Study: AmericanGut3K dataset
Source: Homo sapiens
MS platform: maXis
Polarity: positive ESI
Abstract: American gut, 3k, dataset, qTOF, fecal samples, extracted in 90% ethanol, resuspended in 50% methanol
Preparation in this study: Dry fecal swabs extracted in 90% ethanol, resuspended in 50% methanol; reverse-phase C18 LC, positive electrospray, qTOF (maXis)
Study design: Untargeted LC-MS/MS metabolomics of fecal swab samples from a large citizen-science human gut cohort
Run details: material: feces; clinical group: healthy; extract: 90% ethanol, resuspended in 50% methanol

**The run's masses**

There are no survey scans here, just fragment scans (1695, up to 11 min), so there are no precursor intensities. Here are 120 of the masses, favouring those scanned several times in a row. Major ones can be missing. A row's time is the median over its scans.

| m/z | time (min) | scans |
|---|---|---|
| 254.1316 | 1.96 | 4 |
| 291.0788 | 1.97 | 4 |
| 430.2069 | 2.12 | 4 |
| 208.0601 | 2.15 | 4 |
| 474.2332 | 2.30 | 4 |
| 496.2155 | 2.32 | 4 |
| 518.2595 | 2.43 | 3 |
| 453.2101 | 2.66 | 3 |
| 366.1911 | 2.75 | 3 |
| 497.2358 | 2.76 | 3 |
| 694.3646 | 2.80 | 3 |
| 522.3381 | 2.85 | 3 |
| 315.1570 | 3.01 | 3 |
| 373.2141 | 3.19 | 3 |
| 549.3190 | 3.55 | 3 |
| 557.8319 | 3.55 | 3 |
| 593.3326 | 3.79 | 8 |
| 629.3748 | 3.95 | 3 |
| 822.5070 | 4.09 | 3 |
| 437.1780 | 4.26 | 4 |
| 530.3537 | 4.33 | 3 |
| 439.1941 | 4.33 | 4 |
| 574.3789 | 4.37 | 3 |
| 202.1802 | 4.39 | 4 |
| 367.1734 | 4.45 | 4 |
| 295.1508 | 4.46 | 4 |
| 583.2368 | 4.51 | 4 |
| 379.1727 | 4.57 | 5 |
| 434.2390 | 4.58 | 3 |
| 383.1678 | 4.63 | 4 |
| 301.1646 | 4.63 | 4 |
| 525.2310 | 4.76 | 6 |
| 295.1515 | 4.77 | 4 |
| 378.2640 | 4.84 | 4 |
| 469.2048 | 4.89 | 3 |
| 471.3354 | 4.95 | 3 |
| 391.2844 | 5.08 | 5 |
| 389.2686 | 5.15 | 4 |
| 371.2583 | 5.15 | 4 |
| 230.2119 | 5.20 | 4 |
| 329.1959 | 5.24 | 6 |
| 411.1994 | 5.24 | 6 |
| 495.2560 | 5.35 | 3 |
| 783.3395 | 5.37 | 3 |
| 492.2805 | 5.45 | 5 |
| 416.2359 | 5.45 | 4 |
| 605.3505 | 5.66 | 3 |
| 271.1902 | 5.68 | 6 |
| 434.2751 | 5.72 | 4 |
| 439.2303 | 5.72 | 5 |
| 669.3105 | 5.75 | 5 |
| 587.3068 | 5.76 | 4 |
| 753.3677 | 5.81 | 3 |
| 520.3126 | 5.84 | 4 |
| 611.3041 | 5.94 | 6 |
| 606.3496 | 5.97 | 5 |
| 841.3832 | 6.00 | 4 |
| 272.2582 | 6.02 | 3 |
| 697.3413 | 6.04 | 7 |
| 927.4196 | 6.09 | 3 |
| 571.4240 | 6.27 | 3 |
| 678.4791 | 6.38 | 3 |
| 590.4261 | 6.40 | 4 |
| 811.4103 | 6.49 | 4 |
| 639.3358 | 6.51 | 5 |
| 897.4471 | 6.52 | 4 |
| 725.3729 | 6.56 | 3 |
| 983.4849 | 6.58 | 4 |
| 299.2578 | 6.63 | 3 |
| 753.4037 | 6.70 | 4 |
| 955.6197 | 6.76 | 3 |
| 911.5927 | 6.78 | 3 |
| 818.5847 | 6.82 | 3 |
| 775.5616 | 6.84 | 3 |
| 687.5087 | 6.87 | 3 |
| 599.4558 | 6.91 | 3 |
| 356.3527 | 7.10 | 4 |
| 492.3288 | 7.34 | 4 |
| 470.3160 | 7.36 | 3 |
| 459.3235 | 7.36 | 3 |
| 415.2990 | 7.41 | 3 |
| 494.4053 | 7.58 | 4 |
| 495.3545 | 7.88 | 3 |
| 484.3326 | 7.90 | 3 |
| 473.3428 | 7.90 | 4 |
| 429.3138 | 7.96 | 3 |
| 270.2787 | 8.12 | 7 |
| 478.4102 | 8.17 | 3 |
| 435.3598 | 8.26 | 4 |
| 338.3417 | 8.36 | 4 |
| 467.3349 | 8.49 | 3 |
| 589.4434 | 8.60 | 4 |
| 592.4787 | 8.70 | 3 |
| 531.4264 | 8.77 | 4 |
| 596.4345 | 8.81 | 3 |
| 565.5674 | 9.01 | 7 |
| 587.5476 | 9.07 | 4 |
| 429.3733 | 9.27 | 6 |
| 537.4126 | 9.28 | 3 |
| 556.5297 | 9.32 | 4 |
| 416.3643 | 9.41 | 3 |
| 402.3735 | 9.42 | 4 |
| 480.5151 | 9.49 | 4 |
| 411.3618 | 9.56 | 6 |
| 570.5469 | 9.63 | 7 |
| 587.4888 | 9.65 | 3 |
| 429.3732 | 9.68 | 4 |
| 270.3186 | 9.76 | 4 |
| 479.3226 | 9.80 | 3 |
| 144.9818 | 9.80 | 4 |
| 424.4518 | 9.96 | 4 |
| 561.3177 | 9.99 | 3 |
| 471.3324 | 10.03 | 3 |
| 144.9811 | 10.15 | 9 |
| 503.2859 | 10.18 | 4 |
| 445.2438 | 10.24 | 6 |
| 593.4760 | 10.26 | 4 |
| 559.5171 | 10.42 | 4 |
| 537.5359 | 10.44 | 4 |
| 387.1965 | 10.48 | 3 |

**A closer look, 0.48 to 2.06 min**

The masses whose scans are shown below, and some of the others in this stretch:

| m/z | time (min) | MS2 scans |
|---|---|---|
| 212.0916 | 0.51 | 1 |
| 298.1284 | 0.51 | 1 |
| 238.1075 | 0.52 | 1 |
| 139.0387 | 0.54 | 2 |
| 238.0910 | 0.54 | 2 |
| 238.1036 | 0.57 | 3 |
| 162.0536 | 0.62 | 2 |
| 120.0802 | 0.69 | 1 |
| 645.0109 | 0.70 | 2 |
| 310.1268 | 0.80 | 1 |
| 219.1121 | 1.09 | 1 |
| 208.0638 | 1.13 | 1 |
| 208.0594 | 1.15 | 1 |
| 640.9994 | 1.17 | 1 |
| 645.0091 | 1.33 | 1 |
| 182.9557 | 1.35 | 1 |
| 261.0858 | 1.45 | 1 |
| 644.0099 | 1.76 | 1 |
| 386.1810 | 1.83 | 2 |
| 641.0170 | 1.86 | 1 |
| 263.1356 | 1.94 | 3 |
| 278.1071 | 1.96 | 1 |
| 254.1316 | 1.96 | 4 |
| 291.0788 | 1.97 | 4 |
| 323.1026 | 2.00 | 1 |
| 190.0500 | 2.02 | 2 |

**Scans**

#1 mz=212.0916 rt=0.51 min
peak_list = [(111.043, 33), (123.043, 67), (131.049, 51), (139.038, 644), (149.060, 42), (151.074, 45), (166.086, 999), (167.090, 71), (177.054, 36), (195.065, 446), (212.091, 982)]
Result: C10H13NO4, seen as [M+H]+. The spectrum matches methyldopa, CC(N)(Cc1ccc(O)c(O)c1)C(=O)O (MSI level 2). Compound class: Phenylpropanoids and polyketides > Phenylpropanoic acids.
Annotated peaks: 111.043: C6H7O2+; 123.043: C7H7O2+ (loss of C3H7NO2); 131.049: C9H7O+; 139.038: C7H7O3+ (loss of C3H7NO); 149.060: C9H9O2+ (loss of CH5NO2); 151.074: C9H11O2+ (loss of CH3NO2); 166.086: C9H12NO2+ (loss of CH2O2); 177.054: C10H9O3+ (loss of H2O + NH3); 195.065: C10H11O4+ (loss of NH3); 212.091: precursor

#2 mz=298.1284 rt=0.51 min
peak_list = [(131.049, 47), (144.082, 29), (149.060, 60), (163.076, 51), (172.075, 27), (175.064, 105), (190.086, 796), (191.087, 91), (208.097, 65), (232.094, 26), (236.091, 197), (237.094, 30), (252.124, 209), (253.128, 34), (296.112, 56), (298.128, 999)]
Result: Tentative composition C14H20NO6+. Estimated probability 0.72.
Annotated peaks: 131.049: C9H7O+; 149.060: C9H9O2+; 163.076: C10H11O2+; 175.064: C10H9NO2+•; 190.086: C11H12NO2+; 208.097: C11H14NO3+ (loss of C3H6O3); 236.091: C12H14NO4+ (loss of C2H6O2); 252.124: C13H18NO4+ (loss of CH2O2); 298.128: precursor
Ranked candidates for C14H19NO6 [M+H]+: COc1ccc(C=NC2C(O)OC(CO)C(O)C2O)cc1 0.10; other 0.90

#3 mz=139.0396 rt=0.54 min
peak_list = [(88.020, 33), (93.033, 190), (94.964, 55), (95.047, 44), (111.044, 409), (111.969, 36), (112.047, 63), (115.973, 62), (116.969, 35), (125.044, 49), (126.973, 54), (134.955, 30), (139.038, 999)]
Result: The ion is C7H7O3+. Possibly formed in the source. Estimated probability 0.95.
Annotated peaks: 93.033: C6H5O+ (loss of CH2O2); 111.044: C6H7O2+ (loss of CO); 139.038: precursor

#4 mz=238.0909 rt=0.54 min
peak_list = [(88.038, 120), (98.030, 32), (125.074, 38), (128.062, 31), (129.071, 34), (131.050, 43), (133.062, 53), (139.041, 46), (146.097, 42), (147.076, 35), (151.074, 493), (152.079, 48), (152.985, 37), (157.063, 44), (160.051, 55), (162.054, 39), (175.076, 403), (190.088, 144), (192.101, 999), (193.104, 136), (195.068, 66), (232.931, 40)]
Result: Neutral losses: CH4S to 190.088. By mass alone: 88.038 C3H6NO2+. Formula candidates: C12H16NO2S+, score 0.34.

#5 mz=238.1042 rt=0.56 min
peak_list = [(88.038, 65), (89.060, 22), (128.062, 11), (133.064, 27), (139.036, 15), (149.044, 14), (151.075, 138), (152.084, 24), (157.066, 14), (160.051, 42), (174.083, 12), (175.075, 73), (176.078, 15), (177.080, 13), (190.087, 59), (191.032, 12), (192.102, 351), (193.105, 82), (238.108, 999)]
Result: By mass alone: 89.060 C4H9O2+, 88.038 C3H6NO2+.

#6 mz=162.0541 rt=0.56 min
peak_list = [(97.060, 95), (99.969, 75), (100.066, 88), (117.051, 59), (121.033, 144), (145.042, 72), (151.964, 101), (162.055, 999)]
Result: Tentative composition C9H8NO2+. This scan alone may not settle the call.

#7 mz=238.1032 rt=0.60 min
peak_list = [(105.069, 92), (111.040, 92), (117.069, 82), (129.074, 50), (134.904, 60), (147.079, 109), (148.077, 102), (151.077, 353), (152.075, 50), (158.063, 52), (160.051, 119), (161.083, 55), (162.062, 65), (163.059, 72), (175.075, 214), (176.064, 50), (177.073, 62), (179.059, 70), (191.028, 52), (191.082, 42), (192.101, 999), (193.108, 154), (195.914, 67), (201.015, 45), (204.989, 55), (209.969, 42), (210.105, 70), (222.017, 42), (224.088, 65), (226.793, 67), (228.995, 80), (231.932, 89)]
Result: Unassigned.

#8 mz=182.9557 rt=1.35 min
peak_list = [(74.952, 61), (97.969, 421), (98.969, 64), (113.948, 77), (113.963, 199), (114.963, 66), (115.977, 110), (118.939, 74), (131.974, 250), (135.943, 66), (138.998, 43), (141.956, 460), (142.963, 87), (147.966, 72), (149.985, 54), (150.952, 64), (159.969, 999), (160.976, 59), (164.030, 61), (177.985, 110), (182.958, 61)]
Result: Likely inorganic or metal-containing ion. Estimated probability 0.80.

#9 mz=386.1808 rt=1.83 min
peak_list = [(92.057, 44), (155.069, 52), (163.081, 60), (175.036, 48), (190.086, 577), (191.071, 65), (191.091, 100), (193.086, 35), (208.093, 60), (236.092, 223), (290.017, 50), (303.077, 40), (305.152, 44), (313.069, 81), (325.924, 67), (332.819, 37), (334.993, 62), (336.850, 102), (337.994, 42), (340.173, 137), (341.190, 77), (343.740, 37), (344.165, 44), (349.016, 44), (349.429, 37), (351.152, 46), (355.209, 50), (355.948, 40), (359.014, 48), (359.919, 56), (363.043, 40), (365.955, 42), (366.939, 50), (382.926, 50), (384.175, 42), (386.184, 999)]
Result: Neutral losses: CH2O2 to 340.173. Formula candidates: C18H28NO8+, score 0.50. Assuming C18H28NO8+: fragment formulas: 340.173 C17H26NO6+, 236.092 C12H14NO4+, 193.086 C11H13O3+, 190.086 C11H12NO2+, 155.069 C8H11O3+.

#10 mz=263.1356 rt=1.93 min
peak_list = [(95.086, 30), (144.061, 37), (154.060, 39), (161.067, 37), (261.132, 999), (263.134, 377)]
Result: Tentative composition C12H20N2NaO3+. This ion alone may not settle the call.

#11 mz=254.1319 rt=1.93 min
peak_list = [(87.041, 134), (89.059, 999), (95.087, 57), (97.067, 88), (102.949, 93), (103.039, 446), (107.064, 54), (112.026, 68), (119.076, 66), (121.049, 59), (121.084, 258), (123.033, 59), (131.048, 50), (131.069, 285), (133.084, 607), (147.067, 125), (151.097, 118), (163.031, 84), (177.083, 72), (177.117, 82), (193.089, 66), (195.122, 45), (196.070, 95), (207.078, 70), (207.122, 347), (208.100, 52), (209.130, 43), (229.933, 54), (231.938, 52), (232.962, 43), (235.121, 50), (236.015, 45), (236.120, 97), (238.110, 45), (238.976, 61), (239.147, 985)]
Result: Unknown.

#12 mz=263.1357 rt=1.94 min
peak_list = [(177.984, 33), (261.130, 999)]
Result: Tentative composition C12H20N2NaO3+. This ion alone may not settle the call.

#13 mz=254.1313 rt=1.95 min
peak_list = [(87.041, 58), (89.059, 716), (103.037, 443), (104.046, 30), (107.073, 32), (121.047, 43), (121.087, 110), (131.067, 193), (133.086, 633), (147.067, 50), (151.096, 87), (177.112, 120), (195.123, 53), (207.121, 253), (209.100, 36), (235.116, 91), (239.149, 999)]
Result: No confident match or formula.

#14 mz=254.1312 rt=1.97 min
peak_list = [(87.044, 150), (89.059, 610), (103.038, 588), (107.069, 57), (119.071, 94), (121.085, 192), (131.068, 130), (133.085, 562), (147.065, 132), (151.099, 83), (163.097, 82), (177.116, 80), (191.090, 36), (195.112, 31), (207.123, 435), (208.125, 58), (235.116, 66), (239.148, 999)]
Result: No annotation.

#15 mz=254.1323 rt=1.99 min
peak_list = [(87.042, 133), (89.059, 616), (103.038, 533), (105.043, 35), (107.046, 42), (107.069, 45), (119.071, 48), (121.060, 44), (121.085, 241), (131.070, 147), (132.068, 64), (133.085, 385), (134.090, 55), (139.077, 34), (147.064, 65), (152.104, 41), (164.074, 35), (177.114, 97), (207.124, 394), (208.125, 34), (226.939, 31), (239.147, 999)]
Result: By mass alone: 103.038 C4H7O3+, 89.059 C4H9O2+. Possible markers: 89.059 (polyethylene glycol unit).

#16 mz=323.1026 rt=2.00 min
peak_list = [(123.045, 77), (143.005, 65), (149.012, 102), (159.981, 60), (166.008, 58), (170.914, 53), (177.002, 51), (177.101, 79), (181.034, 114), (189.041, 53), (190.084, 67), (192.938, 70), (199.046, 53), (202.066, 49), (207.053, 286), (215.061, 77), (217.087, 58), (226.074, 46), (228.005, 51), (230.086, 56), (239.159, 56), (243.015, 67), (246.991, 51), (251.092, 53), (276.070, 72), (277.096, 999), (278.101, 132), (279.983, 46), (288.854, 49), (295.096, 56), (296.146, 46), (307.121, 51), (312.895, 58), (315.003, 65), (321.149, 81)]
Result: Tentative composition C18H15N2O4+. Estimated probability 0.60.
Annotated peaks: 207.053: C10H9NO4+•; 277.096: C17H13N2O2+ (loss of CH2O2)

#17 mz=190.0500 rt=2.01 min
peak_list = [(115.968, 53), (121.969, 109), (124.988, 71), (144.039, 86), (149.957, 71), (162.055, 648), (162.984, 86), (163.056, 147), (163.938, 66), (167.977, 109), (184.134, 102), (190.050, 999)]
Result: C10H8NO3+; most likely C10H7NO3 as [M+H]+. No structure assigned.

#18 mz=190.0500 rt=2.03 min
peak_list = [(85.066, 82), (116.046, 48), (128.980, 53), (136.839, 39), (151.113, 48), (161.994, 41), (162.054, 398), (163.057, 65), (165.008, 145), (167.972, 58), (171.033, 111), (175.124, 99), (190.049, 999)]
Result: C10H8NO3+; most likely C10H7NO3 as [M+H]+. No structure assigned.

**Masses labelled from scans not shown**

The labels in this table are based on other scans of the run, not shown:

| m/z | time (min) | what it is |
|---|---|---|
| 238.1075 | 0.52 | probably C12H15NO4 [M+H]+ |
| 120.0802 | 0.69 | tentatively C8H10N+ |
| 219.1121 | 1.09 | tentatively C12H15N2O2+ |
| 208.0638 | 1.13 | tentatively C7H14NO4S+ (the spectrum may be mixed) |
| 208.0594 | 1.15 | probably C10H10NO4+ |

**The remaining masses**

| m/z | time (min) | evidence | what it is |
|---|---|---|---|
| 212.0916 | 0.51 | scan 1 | putatively methyldopa, C10H13NO4 [M+H]+ |
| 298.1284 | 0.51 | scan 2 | tentatively C14H20NO6+ |
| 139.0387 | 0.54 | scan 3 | C7H7O3+ |
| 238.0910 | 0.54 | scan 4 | unassigned |
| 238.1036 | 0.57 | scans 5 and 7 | unassigned |
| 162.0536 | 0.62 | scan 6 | tentatively C9H8NO2+ |
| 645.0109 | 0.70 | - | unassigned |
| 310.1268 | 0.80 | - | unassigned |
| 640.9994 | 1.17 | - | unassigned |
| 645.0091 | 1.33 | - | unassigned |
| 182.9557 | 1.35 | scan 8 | probably an inorganic or metal-containing ion |
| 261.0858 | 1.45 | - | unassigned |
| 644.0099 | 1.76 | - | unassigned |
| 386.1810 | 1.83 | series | likely a PEG-type polymer or detergent, in a series 44.026 Da apart in neutral mass |
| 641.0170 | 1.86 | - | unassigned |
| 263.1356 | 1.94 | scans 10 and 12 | tentatively C12H20N2NaO3+ |
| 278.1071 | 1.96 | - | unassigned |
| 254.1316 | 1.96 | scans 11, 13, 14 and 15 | unassigned |
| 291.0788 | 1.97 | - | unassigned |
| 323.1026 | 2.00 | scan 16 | tentatively C18H15N2O4+ |
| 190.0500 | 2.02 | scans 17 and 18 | probably C10H7NO3 [M+H]+ |